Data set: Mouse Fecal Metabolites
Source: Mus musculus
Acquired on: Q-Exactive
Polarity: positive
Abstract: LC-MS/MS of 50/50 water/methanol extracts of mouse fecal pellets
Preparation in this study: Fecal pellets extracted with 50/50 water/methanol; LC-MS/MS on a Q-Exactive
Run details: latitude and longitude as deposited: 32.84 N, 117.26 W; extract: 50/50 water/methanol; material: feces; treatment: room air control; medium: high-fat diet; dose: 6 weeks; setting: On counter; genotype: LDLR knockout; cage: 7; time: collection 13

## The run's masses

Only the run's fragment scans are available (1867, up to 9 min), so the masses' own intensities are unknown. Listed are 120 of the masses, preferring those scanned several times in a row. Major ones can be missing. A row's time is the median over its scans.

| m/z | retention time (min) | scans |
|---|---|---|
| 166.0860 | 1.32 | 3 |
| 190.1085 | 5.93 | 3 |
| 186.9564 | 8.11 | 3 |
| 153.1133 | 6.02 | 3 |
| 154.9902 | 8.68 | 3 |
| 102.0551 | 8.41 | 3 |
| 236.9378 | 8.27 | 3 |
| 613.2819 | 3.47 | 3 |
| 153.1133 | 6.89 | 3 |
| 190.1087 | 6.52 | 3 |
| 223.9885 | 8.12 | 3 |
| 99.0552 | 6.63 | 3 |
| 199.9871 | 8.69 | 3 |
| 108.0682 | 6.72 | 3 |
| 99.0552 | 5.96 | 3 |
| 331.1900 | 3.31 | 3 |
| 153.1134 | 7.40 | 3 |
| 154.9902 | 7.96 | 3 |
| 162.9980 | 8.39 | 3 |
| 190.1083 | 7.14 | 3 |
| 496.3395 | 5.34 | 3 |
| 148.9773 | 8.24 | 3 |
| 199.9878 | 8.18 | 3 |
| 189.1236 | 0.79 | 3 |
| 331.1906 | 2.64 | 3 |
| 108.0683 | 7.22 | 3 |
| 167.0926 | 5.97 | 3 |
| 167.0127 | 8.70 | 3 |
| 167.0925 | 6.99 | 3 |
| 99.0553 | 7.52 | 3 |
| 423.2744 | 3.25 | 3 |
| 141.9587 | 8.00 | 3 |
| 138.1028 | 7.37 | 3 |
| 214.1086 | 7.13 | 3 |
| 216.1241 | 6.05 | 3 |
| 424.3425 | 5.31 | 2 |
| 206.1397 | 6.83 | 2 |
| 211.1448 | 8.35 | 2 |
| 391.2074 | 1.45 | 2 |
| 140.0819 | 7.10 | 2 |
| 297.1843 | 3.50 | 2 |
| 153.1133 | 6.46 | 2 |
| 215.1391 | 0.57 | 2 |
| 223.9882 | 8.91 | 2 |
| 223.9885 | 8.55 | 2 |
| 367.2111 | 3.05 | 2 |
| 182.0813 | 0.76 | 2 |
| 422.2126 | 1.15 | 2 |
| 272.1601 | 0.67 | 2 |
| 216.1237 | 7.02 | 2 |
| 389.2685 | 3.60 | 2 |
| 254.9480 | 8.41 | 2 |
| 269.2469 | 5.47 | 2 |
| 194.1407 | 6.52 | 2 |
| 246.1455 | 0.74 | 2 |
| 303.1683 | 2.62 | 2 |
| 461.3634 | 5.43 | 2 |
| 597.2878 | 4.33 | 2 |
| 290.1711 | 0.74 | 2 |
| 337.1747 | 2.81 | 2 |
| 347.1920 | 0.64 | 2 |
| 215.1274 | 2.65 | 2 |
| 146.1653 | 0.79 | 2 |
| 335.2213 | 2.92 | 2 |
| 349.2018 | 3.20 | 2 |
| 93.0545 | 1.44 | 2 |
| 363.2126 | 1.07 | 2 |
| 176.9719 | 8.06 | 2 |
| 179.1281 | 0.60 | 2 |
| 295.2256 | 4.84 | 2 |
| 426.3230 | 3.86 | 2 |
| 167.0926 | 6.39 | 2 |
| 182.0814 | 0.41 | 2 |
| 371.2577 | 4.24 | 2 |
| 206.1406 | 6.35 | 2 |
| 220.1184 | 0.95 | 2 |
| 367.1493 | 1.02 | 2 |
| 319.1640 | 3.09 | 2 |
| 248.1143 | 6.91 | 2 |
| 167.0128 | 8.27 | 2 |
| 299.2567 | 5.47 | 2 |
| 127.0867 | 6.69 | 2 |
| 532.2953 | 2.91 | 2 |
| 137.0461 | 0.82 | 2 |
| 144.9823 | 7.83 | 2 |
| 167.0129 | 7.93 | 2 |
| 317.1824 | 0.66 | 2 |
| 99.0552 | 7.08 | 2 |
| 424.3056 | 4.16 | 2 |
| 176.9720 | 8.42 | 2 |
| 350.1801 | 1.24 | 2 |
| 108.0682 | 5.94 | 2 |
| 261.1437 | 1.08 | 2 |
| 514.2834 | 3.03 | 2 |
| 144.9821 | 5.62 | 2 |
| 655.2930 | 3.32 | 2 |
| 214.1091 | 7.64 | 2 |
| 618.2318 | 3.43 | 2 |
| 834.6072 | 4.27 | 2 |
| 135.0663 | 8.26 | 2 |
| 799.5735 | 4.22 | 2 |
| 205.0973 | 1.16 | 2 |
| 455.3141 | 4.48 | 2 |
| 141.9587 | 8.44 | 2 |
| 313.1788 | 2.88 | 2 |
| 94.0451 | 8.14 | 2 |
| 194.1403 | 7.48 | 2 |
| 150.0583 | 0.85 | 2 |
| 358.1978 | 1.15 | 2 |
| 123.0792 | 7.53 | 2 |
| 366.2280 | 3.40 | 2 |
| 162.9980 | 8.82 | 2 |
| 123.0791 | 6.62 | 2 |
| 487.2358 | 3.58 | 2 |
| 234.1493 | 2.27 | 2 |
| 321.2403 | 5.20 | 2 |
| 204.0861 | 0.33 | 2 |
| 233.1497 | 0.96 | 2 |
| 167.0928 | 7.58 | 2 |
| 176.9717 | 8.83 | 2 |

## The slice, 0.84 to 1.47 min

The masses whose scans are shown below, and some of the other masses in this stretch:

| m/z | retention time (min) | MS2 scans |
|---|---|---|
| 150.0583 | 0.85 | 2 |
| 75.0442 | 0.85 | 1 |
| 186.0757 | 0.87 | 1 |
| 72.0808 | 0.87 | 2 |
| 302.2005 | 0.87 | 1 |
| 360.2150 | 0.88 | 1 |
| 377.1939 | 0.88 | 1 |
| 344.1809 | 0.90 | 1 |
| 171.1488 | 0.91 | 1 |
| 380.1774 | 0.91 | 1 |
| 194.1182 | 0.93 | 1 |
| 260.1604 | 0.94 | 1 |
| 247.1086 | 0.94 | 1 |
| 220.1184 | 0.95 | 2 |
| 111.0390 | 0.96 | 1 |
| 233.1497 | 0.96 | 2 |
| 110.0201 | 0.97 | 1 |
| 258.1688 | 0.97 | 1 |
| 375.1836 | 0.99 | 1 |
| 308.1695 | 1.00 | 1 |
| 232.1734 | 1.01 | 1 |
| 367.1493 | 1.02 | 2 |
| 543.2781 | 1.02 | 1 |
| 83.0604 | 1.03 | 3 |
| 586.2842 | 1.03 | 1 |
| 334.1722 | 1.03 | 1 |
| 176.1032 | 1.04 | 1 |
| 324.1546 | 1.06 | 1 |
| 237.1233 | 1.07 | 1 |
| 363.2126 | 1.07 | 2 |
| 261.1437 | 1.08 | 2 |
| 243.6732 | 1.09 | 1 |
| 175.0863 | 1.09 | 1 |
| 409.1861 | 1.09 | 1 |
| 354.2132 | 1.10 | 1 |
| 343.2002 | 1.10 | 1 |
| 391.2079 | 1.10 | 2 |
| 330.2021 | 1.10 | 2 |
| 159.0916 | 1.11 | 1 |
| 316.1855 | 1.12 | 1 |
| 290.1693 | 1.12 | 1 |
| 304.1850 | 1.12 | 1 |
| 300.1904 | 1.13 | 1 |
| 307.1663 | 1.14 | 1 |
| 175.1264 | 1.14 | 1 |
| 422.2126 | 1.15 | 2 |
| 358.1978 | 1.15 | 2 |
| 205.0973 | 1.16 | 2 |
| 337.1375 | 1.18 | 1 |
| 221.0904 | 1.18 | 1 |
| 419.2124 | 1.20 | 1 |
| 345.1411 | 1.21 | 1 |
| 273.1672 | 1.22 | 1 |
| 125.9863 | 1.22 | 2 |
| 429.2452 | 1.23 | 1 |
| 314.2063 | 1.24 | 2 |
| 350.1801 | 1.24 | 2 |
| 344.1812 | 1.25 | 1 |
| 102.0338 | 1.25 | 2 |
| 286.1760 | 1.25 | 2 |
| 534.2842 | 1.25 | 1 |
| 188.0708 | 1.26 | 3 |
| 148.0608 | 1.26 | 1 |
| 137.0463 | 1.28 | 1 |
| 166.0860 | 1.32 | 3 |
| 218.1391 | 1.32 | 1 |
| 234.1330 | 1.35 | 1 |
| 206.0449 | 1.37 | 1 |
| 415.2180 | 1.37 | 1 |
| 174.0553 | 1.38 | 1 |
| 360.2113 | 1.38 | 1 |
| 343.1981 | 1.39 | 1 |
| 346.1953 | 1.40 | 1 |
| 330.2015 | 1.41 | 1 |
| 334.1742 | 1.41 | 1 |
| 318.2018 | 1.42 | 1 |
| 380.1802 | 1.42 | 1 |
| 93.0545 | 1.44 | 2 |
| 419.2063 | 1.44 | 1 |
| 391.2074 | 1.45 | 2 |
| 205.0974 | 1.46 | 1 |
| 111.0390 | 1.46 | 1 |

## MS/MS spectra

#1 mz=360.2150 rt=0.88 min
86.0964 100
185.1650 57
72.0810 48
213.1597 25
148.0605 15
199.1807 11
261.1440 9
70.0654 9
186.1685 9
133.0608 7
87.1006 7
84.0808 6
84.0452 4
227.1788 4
[M+H]+ of C16H29N3O6; a weak lead is Leu-Val-Glu, CC(C)CC(N)C(=O)NC(C(=O)NC(CCC(=O)O)C(=O)O)C(C)C or something close to it. Likely class: Polypeptides.
Possible structures for C16H29N3O6 [M+H]+ (probability):
  Leu-Val-Glu, CC(C)CC(N)C(=O)NC(C(=O)NC(CCC(=O)O)C(=O)O)C(C)C, p=8%
  Val-Leu-Glu, CC(C)CC(NC(=O)C(N)C(C)C)C(=O)NC(CCC(=O)O)C(=O)O, p=6%
  something else, p=86%
Peak assignments:
  m/z 261.1440 C11H21N2O5+ (loss of C5H9NO)
  m/z 213.1597 C11H21N2O2+
  m/z 199.1807 C11H23N2O+
  m/z 185.1650 C10H21N2O+
  m/z 148.0605 C5H10NO4+
  m/z 133.0608 C4H9N2O3+
  m/z 86.0964 C5H12N+
  m/z 84.0808 C5H10N+
  m/z 84.0452 C4H6NO+
  m/z 72.0810 C4H10N+
  m/z 70.0654 C4H8N+

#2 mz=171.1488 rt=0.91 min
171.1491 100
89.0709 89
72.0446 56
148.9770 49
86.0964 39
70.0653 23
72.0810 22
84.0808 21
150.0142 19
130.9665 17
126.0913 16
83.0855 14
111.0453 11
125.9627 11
C9H19N2O+; most likely C9H18N2O as [M+H]+. No structure assigned.
Peak assignments:
  m/z 171.1491 C9H19N2O+ precursor
  m/z 126.0913 C7H12NO+ (loss of C2H7N)
  m/z 89.0709 C3H9N2O+ (loss of C6H10)
  m/z 86.0964 C5H12N+ (loss of C4H7NO)
  m/z 84.0808 C5H10N+ (loss of C4H9NO)
  m/z 83.0855 C6H11+ (loss of C3H8N2O)
  m/z 72.0810 C4H10N+ (loss of C5H9NO)
  m/z 72.0446 C3H6NO+ (loss of C6H13N)
  m/z 70.0653 C4H8N+

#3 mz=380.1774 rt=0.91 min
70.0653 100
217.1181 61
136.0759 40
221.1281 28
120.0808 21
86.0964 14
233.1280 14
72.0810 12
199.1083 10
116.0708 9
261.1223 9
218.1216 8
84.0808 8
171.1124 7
By mass alone: 120.0808 C8H10N+, 116.0708 C5H10NO2+, 86.0964 C5H12N+, 84.0808 C5H10N+, 72.0810 C4H10N+, 70.0653 C4H8N+. Possible markers: 120.0808 (phenylalanine immonium), 70.0653 (proline immonium).

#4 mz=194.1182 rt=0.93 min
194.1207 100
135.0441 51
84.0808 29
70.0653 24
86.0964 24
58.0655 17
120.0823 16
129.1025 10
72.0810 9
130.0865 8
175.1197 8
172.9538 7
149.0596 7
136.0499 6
Candidate ion formulas, none certain: C11H16NO2+, score 0.31. Mass differences fit C2H7N to 149.0596, C3H9N to 135.0441. By mass alone: 86.0964 C5H12N+, 84.0808 C5H10N+, 72.0810 C4H10N+, 70.0653 C4H8N+, 58.0655 C3H8N+. Possible markers: 86.0964 (leucine or isoleucine immonium), 84.0808 (lysine or pipecolate immonium), 70.0653 (proline immonium).

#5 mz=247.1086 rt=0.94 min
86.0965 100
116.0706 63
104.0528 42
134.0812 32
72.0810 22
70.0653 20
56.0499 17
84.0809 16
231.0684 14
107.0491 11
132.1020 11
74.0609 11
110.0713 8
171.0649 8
By mass alone: 84.0809 C5H10N+, 74.0609 C3H8NO+, 72.0810 C4H10N+, 70.0653 C4H8N+, 56.0499 C3H6N+. Possible markers: 84.0809 (lysine or pipecolate immonium), 70.0653 (proline immonium).

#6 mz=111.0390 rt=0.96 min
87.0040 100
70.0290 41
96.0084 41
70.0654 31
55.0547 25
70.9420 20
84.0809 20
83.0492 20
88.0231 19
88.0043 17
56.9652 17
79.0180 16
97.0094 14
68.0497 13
No confident match or formula.

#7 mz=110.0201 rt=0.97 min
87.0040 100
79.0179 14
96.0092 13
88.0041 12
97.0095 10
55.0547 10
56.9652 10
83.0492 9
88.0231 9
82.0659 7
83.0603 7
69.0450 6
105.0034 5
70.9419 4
Likely inorganic or metal-containing ion. This scan alone may not settle the call.

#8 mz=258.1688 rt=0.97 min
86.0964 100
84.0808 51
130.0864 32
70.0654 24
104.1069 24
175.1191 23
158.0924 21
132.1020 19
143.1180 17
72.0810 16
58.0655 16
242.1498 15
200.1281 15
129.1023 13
Candidate ion formulas, none certain: C13H24NO4+, score 0.10. By mass alone: 104.1069 C5H14NO+, 86.0964 C5H12N+, 84.0808 C5H10N+, 72.0810 C4H10N+, 70.0654 C4H8N+, 58.0655 C3H8N+. Possible markers: 104.1069 (choline), 86.0964 (leucine or isoleucine immonium), 84.0808 (lysine or pipecolate immonium).

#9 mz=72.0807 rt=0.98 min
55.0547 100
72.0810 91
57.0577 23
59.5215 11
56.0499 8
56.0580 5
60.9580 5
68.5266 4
The ion is C4H10N+.
Peak assignments:
  m/z 72.0810 C4H10N+ precursor
  m/z 56.0499 C3H6N+ (loss of CH4)
  m/z 55.0547 C4H7+ (loss of NH3)

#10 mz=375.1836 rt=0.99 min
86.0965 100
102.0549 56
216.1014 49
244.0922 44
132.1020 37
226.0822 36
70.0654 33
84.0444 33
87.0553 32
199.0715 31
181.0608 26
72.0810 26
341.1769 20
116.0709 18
By mass alone: 116.0709 C5H10NO2+, 102.0549 C4H8NO2+, 87.0553 C3H7N2O+, 86.0965 C5H12N+, 84.0444 C4H6NO+, 72.0810 C4H10N+, 70.0654 C4H8N+. Possible markers: 86.0965 (leucine or isoleucine immonium), 84.0444 (glutamate or glutamine fragment), 70.0654 (proline immonium).

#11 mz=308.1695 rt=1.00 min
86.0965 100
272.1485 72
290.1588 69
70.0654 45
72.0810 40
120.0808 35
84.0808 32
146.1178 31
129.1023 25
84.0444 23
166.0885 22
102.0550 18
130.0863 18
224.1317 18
Ion formula probably C13H26NO7+.
Peak assignments:
  m/z 290.1588 C13H24NO6+ (loss of H2O)
  m/z 272.1485 C13H22NO5+ (loss of 2 H2O)
  m/z 146.1178 C7H16NO2+
  m/z 130.0863 C6H12NO2+
  m/z 120.0808 C8H10N+
  m/z 102.0550 C4H8NO2+
  m/z 86.0965 C5H12N+
  m/z 84.0808 C5H10N+
  m/z 84.0444 C4H6NO+
  m/z 72.0810 C4H10N+
  m/z 70.0654 C4H8N+

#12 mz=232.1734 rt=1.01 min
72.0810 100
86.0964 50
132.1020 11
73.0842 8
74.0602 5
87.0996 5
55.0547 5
[M+H]+ of C11H22N2O3; a weak lead is H-Ile-Val-OH, CCC(C)C(N)C(=O)NC(C(=O)O)C(C)C or something close to it. What was isolated is the M+1 isotope of that ion.

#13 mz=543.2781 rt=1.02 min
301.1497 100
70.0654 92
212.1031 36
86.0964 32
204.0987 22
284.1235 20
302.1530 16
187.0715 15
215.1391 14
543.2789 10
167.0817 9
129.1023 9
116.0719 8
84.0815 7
C23H39N6O9+; most likely C23H38N6O9 as [M+H]+. No structure assigned.
Peak assignments:
  m/z 543.2789 C23H39N6O9+ precursor
  m/z 284.1235 C12H18N3O5+
  m/z 215.1391 C10H19N2O3+
  m/z 212.1031 C9H14N3O3+
  m/z 204.0987 C7H14N3O4+
  m/z 167.0817 C8H11N2O2+
  m/z 129.1023 C6H13N2O+
  m/z 86.0964 C5H12N+
  m/z 84.0815 C5H10N+
  m/z 70.0654 C4H8N+

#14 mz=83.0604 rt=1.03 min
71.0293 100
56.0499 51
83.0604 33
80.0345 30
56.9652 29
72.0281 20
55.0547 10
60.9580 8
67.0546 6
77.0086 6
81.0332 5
Ion formula probably C4H7N2+. This spectrum alone may not be enough to confirm it. Some main peaks are unassigned, so the spectrum may be mixed.

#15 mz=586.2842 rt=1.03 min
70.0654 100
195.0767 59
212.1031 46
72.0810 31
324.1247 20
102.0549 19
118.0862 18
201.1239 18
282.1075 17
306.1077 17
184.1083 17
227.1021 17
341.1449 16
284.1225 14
C24H40N7O10+; most likely C24H39N7O10 as [M+H]+. No structure assigned. Likely class: Polypeptides.
Peak assignments:
  m/z 324.1247 C8H18N7O7+
  m/z 306.1077 C14H16N3O5+
  m/z 282.1075 C12H16N3O5+
  m/z 227.1021 C10H15N2O4+
  m/z 212.1031 C9H14N3O3+
  m/z 201.1239 C9H17N2O3+
  m/z 195.0767 C9H11N2O3+
  m/z 184.1083 C8H14N3O2+
  m/z 118.0862 C5H12NO2+
  m/z 102.0549 C4H8NO2+
  m/z 72.0810 C4H10N+
  m/z 70.0654 C4H8N+

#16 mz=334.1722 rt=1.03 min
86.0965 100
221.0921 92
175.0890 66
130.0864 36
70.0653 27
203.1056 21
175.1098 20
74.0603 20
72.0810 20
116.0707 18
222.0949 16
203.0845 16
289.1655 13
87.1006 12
By mass alone: 116.0707 C5H10NO2+, 86.0965 C5H12N+, 74.0603 C3H8NO+, 72.0810 C4H10N+, 70.0653 C4H8N+. Possible markers: 86.0965 (leucine or isoleucine immonium), 70.0653 (proline immonium).

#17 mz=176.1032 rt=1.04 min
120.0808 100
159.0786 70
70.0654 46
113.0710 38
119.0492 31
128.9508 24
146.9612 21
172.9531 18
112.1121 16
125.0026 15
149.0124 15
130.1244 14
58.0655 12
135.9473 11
The ion is C6H14N3O3+. This scan alone may not settle the call. Some main peaks are unassigned, so the spectrum may be mixed.

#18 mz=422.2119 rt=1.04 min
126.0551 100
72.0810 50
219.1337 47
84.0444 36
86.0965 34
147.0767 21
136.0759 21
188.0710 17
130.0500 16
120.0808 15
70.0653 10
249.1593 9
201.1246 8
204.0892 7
Mass differences fit C8H13NO5 to 219.1337. By mass alone: 130.0500 C5H8NO3+, 120.0808 C8H10N+, 86.0965 C5H12N+, 84.0444 C4H6NO+, 72.0810 C4H10N+, 70.0653 C4H8N+. Possible markers: 120.0808 (phenylalanine immonium), 86.0965 (leucine or isoleucine immonium), 84.0444 (glutamate or glutamine fragment).

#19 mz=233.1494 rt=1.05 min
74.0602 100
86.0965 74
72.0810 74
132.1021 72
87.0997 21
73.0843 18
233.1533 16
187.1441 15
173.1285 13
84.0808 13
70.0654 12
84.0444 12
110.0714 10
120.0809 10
C10H21N2O4+; most likely C10H20N2O4 as [M+H]+. No structure assigned. Likely class: Carboxylic acids and derivatives.
Possible structures for C10H20N2O4 [M+H]+ (probability):
  Threonylleucine, CC(C)CC(NC(=O)C(N)C(C)O)C(=O)O, p=7%
  Thr-Ile, CCC(C)C(NC(=O)C(N)C(C)O)C(=O)O, p=6%
  something else, p=87%
Peak assignments:
  m/z 187.1441 C9H19N2O2+ (loss of CH2O2)
  m/z 173.1285 C8H17N2O2+ (loss of C2H4O2)
  m/z 132.1021 C6H14NO2+
  m/z 120.0809 C8H10N+
  m/z 86.0965 C5H12N+
  m/z 84.0808 C5H10N+
  m/z 84.0444 C4H6NO+
  m/z 74.0602 C3H8NO+
  m/z 72.0810 C4H10N+
  m/z 70.0654 C4H8N+

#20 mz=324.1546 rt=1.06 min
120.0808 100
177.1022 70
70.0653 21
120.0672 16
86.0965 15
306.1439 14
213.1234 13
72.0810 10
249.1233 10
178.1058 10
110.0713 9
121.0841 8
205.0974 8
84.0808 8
[M+H]+ of C15H21N3O5; a weak lead is Gly-Phe-Thr, CC(O)C(NC(=O)C(Cc1ccccc1)NC(=O)CN)C(=O)O or something close to it.
Peak assignments:
  m/z 306.1439 C15H20N3O4+ (loss of H2O)
  m/z 249.1233 C13H17N2O3+ (loss of C2H5NO2)
  m/z 213.1234 C10H17N2O3+
  m/z 205.0974 C11H13N2O2+
  m/z 177.1022 C10H13N2O+
  m/z 120.0808 C8H10N+
  m/z 120.0672 C7H8N2+•
  m/z 110.0713 C5H8N3+
  m/z 86.0965 C5H12N+
  m/z 84.0808 C5H10N+
  m/z 72.0810 C4H10N+
  m/z 70.0653 C4H8N+

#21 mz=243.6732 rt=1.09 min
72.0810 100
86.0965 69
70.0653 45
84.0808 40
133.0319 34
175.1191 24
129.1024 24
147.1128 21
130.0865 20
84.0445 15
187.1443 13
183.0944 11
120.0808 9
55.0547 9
No confident match or formula.

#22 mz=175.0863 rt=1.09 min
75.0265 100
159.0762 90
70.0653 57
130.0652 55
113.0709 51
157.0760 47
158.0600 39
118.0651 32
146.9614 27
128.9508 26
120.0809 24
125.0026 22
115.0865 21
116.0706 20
C10H11N2O+; most likely C10H10N2O as [M+H]+. No structure assigned.

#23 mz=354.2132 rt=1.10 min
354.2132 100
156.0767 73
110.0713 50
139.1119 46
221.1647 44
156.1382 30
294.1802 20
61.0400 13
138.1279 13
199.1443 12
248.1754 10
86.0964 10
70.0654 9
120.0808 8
C16H28N5O4+; most likely C16H27N5O4 as [M+H]+. No structure assigned.
Peak assignments:
  m/z 354.2132 C16H28N5O4+ precursor
  m/z 294.1802 C15H24N3O3+ (loss of CH4N2O)
  m/z 248.1754 C14H22N3O+
  m/z 221.1647 C13H21N2O+
  m/z 199.1443 C10H19N2O2+
  m/z 156.1382 C9H18NO+
  m/z 156.0767 C6H10N3O2+
  m/z 139.1119 C9H15O+
  m/z 138.1279 C9H16N+
  m/z 120.0808 C8H10N+
  m/z 110.0713 C5H8N3+
  m/z 86.0964 C5H12N+
  m/z 70.0654 C4H8N+

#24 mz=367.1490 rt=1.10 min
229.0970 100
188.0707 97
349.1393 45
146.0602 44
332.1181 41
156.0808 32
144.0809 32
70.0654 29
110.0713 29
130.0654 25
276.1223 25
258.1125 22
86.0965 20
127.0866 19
Likely 1-beta-D-Glucopyranosyl-L-tryptophan, NC(Cc1cn(C2OC(CO)C(O)C(O)C2O)c2ccccc12)C(=O)O or a close isomer (C17H22N2O7, [M+H]+).
Peak assignments:
  m/z 349.1393 C17H21N2O6+ (loss of H2O)
  m/z 276.1223 C15H18NO4+ (loss of C2H5NO3)
  m/z 258.1125 C15H16NO3+
  m/z 229.0970 C13H13N2O2+
  m/z 188.0707 C11H10NO2+
  m/z 156.0808 C11H10N+
  m/z 146.0602 C9H8NO+
  m/z 144.0809 C10H10N+
  m/z 130.0654 C9H8N+
  m/z 127.0866 C6H11N2O+
  m/z 86.0965 C5H12N+
  m/z 70.0654 C4H8N+

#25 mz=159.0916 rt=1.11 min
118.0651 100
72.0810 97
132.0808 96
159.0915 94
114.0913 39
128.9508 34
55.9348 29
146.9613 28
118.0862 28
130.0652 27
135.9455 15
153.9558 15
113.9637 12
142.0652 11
The ion is C10H11N2+.

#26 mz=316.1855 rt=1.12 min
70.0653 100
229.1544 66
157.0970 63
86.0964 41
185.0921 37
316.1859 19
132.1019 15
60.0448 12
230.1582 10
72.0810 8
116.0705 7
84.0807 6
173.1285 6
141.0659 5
[M+H]+ of C14H25N3O5; a weak lead is Ser-Pro-Ile, CCC(C)C(NC(=O)C1CCCN1C(=O)C(N)CO)C(=O)O or something close to it.
Peak assignments:
  m/z 316.1859 C14H26N3O5+ precursor
  m/z 229.1544 C11H21N2O3+ (loss of C3H5NO2)
  m/z 185.0921 C8H13N2O3+
  m/z 173.1285 C8H17N2O2+
  m/z 157.0970 C7H13N2O2+
  m/z 141.0659 C6H9N2O2+
  m/z 132.1019 C6H14NO2+
  m/z 116.0705 C5H10NO2+
  m/z 86.0964 C5H12N+
  m/z 84.0807 C5H10N+
  m/z 72.0810 C4H10N+
  m/z 70.0653 C4H8N+
  m/z 60.0448 C2H6NO+

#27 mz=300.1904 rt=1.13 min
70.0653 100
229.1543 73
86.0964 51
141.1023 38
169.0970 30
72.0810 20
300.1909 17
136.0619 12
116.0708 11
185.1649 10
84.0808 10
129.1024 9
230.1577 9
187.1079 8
[M+H]+ of C14H25N3O4; a weak lead is Ala-Pro-Ile, CCC(C)C(NC(=O)C1CCCN1C(=O)C(C)N)C(=O)O or something close to it.
Possible structures for C14H25N3O4 [M+H]+ (probability):
  Ala-Pro-Ile, CCC(C)C(NC(=O)C1CCCN1C(=O)C(C)N)C(=O)O, p=11%
  Ala-Pro-Leu, CC(C)CC(NC(=O)C1CCCN1C(=O)C(C)N)C(=O)O, p=5%
  something else, p=84%
Peak assignments:
  m/z 300.1909 C14H26N3O4+ precursor
  m/z 229.1543 C11H21N2O3+ (loss of C3H5NO)
  m/z 187.1079 C8H15N2O3+
  m/z 185.1649 C10H21N2O+
  m/z 169.0970 C8H13N2O2+
  m/z 141.1023 C7H13N2O+
  m/z 129.1024 C6H13N2O+
  m/z 116.0708 C5H10NO2+
  m/z 86.0964 C5H12N+
  m/z 84.0808 C5H10N+
  m/z 72.0810 C4H10N+
  m/z 70.0653 C4H8N+

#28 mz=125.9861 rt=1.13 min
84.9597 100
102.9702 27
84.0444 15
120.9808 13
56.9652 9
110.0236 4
Reads as calcium adduct ion (CaC3H4NO2+).

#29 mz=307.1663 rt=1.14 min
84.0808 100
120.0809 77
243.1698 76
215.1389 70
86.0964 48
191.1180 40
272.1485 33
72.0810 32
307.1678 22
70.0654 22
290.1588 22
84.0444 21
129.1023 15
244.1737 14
Ion formula probably C16H23N2O4+. This spectrum alone may not be enough to confirm it.
Peak assignments:
  m/z 307.1678 C16H23N2O4+ precursor
  m/z 215.1389 C10H19N2O3+ (loss of C6H4O)
  m/z 191.1180 C11H15N2O+
  m/z 129.1023 C6H13N2O+
  m/z 120.0809 C8H10N+
  m/z 86.0964 C5H12N+
  m/z 84.0808 C5H10N+
  m/z 84.0444 C4H6NO+
  m/z 72.0810 C4H10N+
  m/z 70.0654 C4H8N+

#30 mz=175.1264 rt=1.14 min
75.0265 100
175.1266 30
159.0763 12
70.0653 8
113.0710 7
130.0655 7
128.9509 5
Ion formula probably C8H19N2S+.
Peak assignments:
  m/z 175.1266 C8H19N2S+ precursor
  m/z 75.0265 C3H7S+
  m/z 70.0653 C4H8N+

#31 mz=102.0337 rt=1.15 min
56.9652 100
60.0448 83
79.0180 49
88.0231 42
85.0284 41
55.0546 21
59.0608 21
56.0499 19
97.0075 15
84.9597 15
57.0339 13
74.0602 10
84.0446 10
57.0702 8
Unknown.

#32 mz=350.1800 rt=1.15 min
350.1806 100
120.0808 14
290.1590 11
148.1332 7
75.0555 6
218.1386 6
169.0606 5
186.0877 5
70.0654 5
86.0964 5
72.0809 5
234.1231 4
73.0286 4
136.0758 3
Ion formula probably C15H28NO8+.
Peak assignments:
  m/z 350.1806 C15H28NO8+ precursor
  m/z 290.1590 C13H24NO6+ (loss of C2H4O2)
  m/z 218.1386 C10H20NO4+
  m/z 148.1332 C7H18NO2+
  m/z 136.0758 C8H10NO+
  m/z 120.0808 C8H10N+
  m/z 86.0964 C5H12N+
  m/z 73.0286 C3H5O2+
  m/z 72.0809 C4H10N+
  m/z 70.0654 C4H8N+

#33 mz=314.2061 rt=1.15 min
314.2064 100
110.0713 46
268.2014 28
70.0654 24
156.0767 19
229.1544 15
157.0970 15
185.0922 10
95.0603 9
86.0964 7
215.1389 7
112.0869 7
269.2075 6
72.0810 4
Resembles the [M+H]+ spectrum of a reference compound (CCCCCCCCC(=O)NC(Cc1c[nH]cn1)C(=O)O, m/z 296.1969); the precursor differs by +H2O. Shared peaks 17, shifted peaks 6. Ion formula C15H28N3O4+. Treat the relationship as a lead only.
Peak assignments:
  m/z 314.2064 C15H28N3O4+ precursor
  m/z 268.2014 C14H26N3O2+ (loss of CH2O2)
  m/z 156.0767 C6H10N3O2+
  m/z 112.0869 C5H10N3+
  m/z 110.0713 C5H8N3+
  m/z 95.0603 C5H7N2+
  m/z 86.0964 C5H12N+
  m/z 72.0810 C4H10N+
  m/z 70.0654 C4H8N+

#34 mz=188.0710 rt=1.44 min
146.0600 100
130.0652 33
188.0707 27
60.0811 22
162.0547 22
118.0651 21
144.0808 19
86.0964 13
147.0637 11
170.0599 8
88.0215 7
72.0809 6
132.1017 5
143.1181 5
The ion is C11H10NO2+.
Peak assignments:
  m/z 188.0707 C11H10NO2+ precursor
  m/z 170.0599 C11H8NO+ (loss of H2O)
  m/z 162.0547 C9H8NO2+ (loss of C2H2)
  m/z 146.0600 C9H8NO+ (loss of C2H2O)
  m/z 144.0808 C10H10N+ (loss of CO2)
  m/z 130.0652 C9H8N+ (loss of C2H2O2)
  m/z 118.0651 C8H8N+ (loss of C3H2O2)

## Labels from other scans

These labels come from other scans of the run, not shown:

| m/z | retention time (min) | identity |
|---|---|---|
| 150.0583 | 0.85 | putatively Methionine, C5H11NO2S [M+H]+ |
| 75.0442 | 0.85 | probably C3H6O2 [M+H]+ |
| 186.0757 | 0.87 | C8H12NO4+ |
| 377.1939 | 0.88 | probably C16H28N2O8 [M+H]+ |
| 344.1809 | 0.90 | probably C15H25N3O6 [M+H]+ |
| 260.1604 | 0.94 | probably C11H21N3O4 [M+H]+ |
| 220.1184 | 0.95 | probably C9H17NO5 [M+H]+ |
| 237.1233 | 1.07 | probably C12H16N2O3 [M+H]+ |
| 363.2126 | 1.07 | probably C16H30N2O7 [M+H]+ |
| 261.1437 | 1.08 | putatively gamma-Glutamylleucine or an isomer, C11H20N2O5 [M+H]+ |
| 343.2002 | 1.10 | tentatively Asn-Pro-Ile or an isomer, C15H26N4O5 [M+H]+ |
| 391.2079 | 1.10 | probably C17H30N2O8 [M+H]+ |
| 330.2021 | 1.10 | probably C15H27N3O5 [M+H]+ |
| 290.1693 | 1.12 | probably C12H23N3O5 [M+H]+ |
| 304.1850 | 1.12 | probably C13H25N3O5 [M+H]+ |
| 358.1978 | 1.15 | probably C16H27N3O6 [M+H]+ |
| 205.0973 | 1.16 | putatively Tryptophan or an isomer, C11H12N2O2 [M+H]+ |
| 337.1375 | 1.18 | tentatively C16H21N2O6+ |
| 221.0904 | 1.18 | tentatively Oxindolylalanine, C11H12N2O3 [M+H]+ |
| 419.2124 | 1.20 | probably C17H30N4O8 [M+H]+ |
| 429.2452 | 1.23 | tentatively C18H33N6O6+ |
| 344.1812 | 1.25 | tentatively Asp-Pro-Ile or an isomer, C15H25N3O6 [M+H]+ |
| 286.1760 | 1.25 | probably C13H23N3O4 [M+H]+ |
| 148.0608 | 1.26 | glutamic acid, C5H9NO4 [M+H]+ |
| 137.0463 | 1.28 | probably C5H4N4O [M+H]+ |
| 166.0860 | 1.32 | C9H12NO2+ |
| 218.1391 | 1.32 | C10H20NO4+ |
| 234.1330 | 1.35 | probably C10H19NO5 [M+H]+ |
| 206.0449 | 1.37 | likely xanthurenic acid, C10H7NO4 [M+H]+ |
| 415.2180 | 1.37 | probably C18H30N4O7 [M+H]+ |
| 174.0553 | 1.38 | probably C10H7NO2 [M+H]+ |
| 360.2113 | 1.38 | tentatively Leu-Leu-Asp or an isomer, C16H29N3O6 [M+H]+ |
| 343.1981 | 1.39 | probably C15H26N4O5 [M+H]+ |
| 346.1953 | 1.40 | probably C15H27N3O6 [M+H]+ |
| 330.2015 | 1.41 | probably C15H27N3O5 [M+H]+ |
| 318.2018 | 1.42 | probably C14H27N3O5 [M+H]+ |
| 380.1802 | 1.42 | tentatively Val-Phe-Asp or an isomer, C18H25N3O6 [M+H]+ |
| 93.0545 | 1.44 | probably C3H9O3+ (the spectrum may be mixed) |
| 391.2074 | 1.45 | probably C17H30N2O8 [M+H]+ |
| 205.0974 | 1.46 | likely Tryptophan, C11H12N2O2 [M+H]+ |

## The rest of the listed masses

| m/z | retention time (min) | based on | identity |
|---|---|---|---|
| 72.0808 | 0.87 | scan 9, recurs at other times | C4H10N+ (perhaps background, or a peak's tail) |
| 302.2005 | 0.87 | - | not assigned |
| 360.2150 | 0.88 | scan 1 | tentatively Leu-Val-Glu or an isomer, C16H29N3O6 [M+H]+ |
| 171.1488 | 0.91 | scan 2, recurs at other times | probably C9H18N2O [M+H]+ (perhaps background, or a peak's tail) |
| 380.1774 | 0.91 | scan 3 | not assigned |
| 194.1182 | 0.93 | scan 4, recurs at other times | not assigned (perhaps background, or a peak's tail) |
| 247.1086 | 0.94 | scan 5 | not assigned |
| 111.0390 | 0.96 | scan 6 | not assigned |
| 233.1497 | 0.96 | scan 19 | probably C10H20N2O4 [M+H]+ |
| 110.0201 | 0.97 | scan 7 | probably an inorganic or metal-containing ion |
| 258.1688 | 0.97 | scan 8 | not assigned |
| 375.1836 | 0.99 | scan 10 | not assigned |
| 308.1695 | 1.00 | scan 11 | tentatively C13H26NO7+ |
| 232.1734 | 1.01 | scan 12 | perhaps an isotope peak of C11H23N2O3+ |
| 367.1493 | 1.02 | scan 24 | likely 1-beta-D-Glucopyranosyl-L-tryptophan or an isomer, C17H22N2O7 [M+H]+ |
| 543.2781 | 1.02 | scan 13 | probably C23H38N6O9 [M+H]+ |
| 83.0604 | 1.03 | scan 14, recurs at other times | tentatively C4H7N2+ (the spectrum may be mixed) (perhaps background, or a peak's tail) |
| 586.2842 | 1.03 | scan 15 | probably C24H39N7O10 [M+H]+ |
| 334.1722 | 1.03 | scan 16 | not assigned |
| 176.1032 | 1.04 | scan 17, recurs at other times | probably C6H14N3O3+ (the spectrum may be mixed) (perhaps background, or a peak's tail) |
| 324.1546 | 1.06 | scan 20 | tentatively Gly-Phe-Thr or an isomer, C15H21N3O5 [M+H]+ |
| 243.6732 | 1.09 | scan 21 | not assigned |
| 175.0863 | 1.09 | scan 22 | probably C10H10N2O [M+H]+ |
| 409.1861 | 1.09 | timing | probably [2M+H]+ of the molecule that gives 205.0973 (putatively Tryptophan or an isomer) |
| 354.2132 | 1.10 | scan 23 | probably C16H27N5O4 [M+H]+ |
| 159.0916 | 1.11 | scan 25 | probably C10H11N2+ |
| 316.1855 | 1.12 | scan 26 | tentatively Ser-Pro-Ile or an isomer, C14H25N3O5 [M+H]+ |
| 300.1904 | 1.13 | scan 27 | tentatively Ala-Pro-Ile or an isomer, C14H25N3O4 [M+H]+ |
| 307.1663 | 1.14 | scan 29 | tentatively C16H23N2O4+ |
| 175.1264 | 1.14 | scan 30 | tentatively C8H19N2S+ |
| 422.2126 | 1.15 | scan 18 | not assigned |
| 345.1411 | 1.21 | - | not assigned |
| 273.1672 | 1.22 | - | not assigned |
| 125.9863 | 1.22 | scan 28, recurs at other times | probably a calcium adduct ion (perhaps background, or a peak's tail) |
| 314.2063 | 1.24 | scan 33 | C15H28N3O4+ |
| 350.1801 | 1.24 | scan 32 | tentatively C15H28NO8+ |
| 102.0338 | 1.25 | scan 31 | not assigned |
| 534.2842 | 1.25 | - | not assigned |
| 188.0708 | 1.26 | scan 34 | C11H10NO2+ |
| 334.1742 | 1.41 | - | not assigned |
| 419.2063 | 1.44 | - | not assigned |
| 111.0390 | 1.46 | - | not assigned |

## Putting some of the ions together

- At 1.16 min, 2 masses probably come from one molecule, putatively Tryptophan or an isomer (C11H12N2O2): 205.0973 [M+H]+ and 409.1861 [2M+H]+.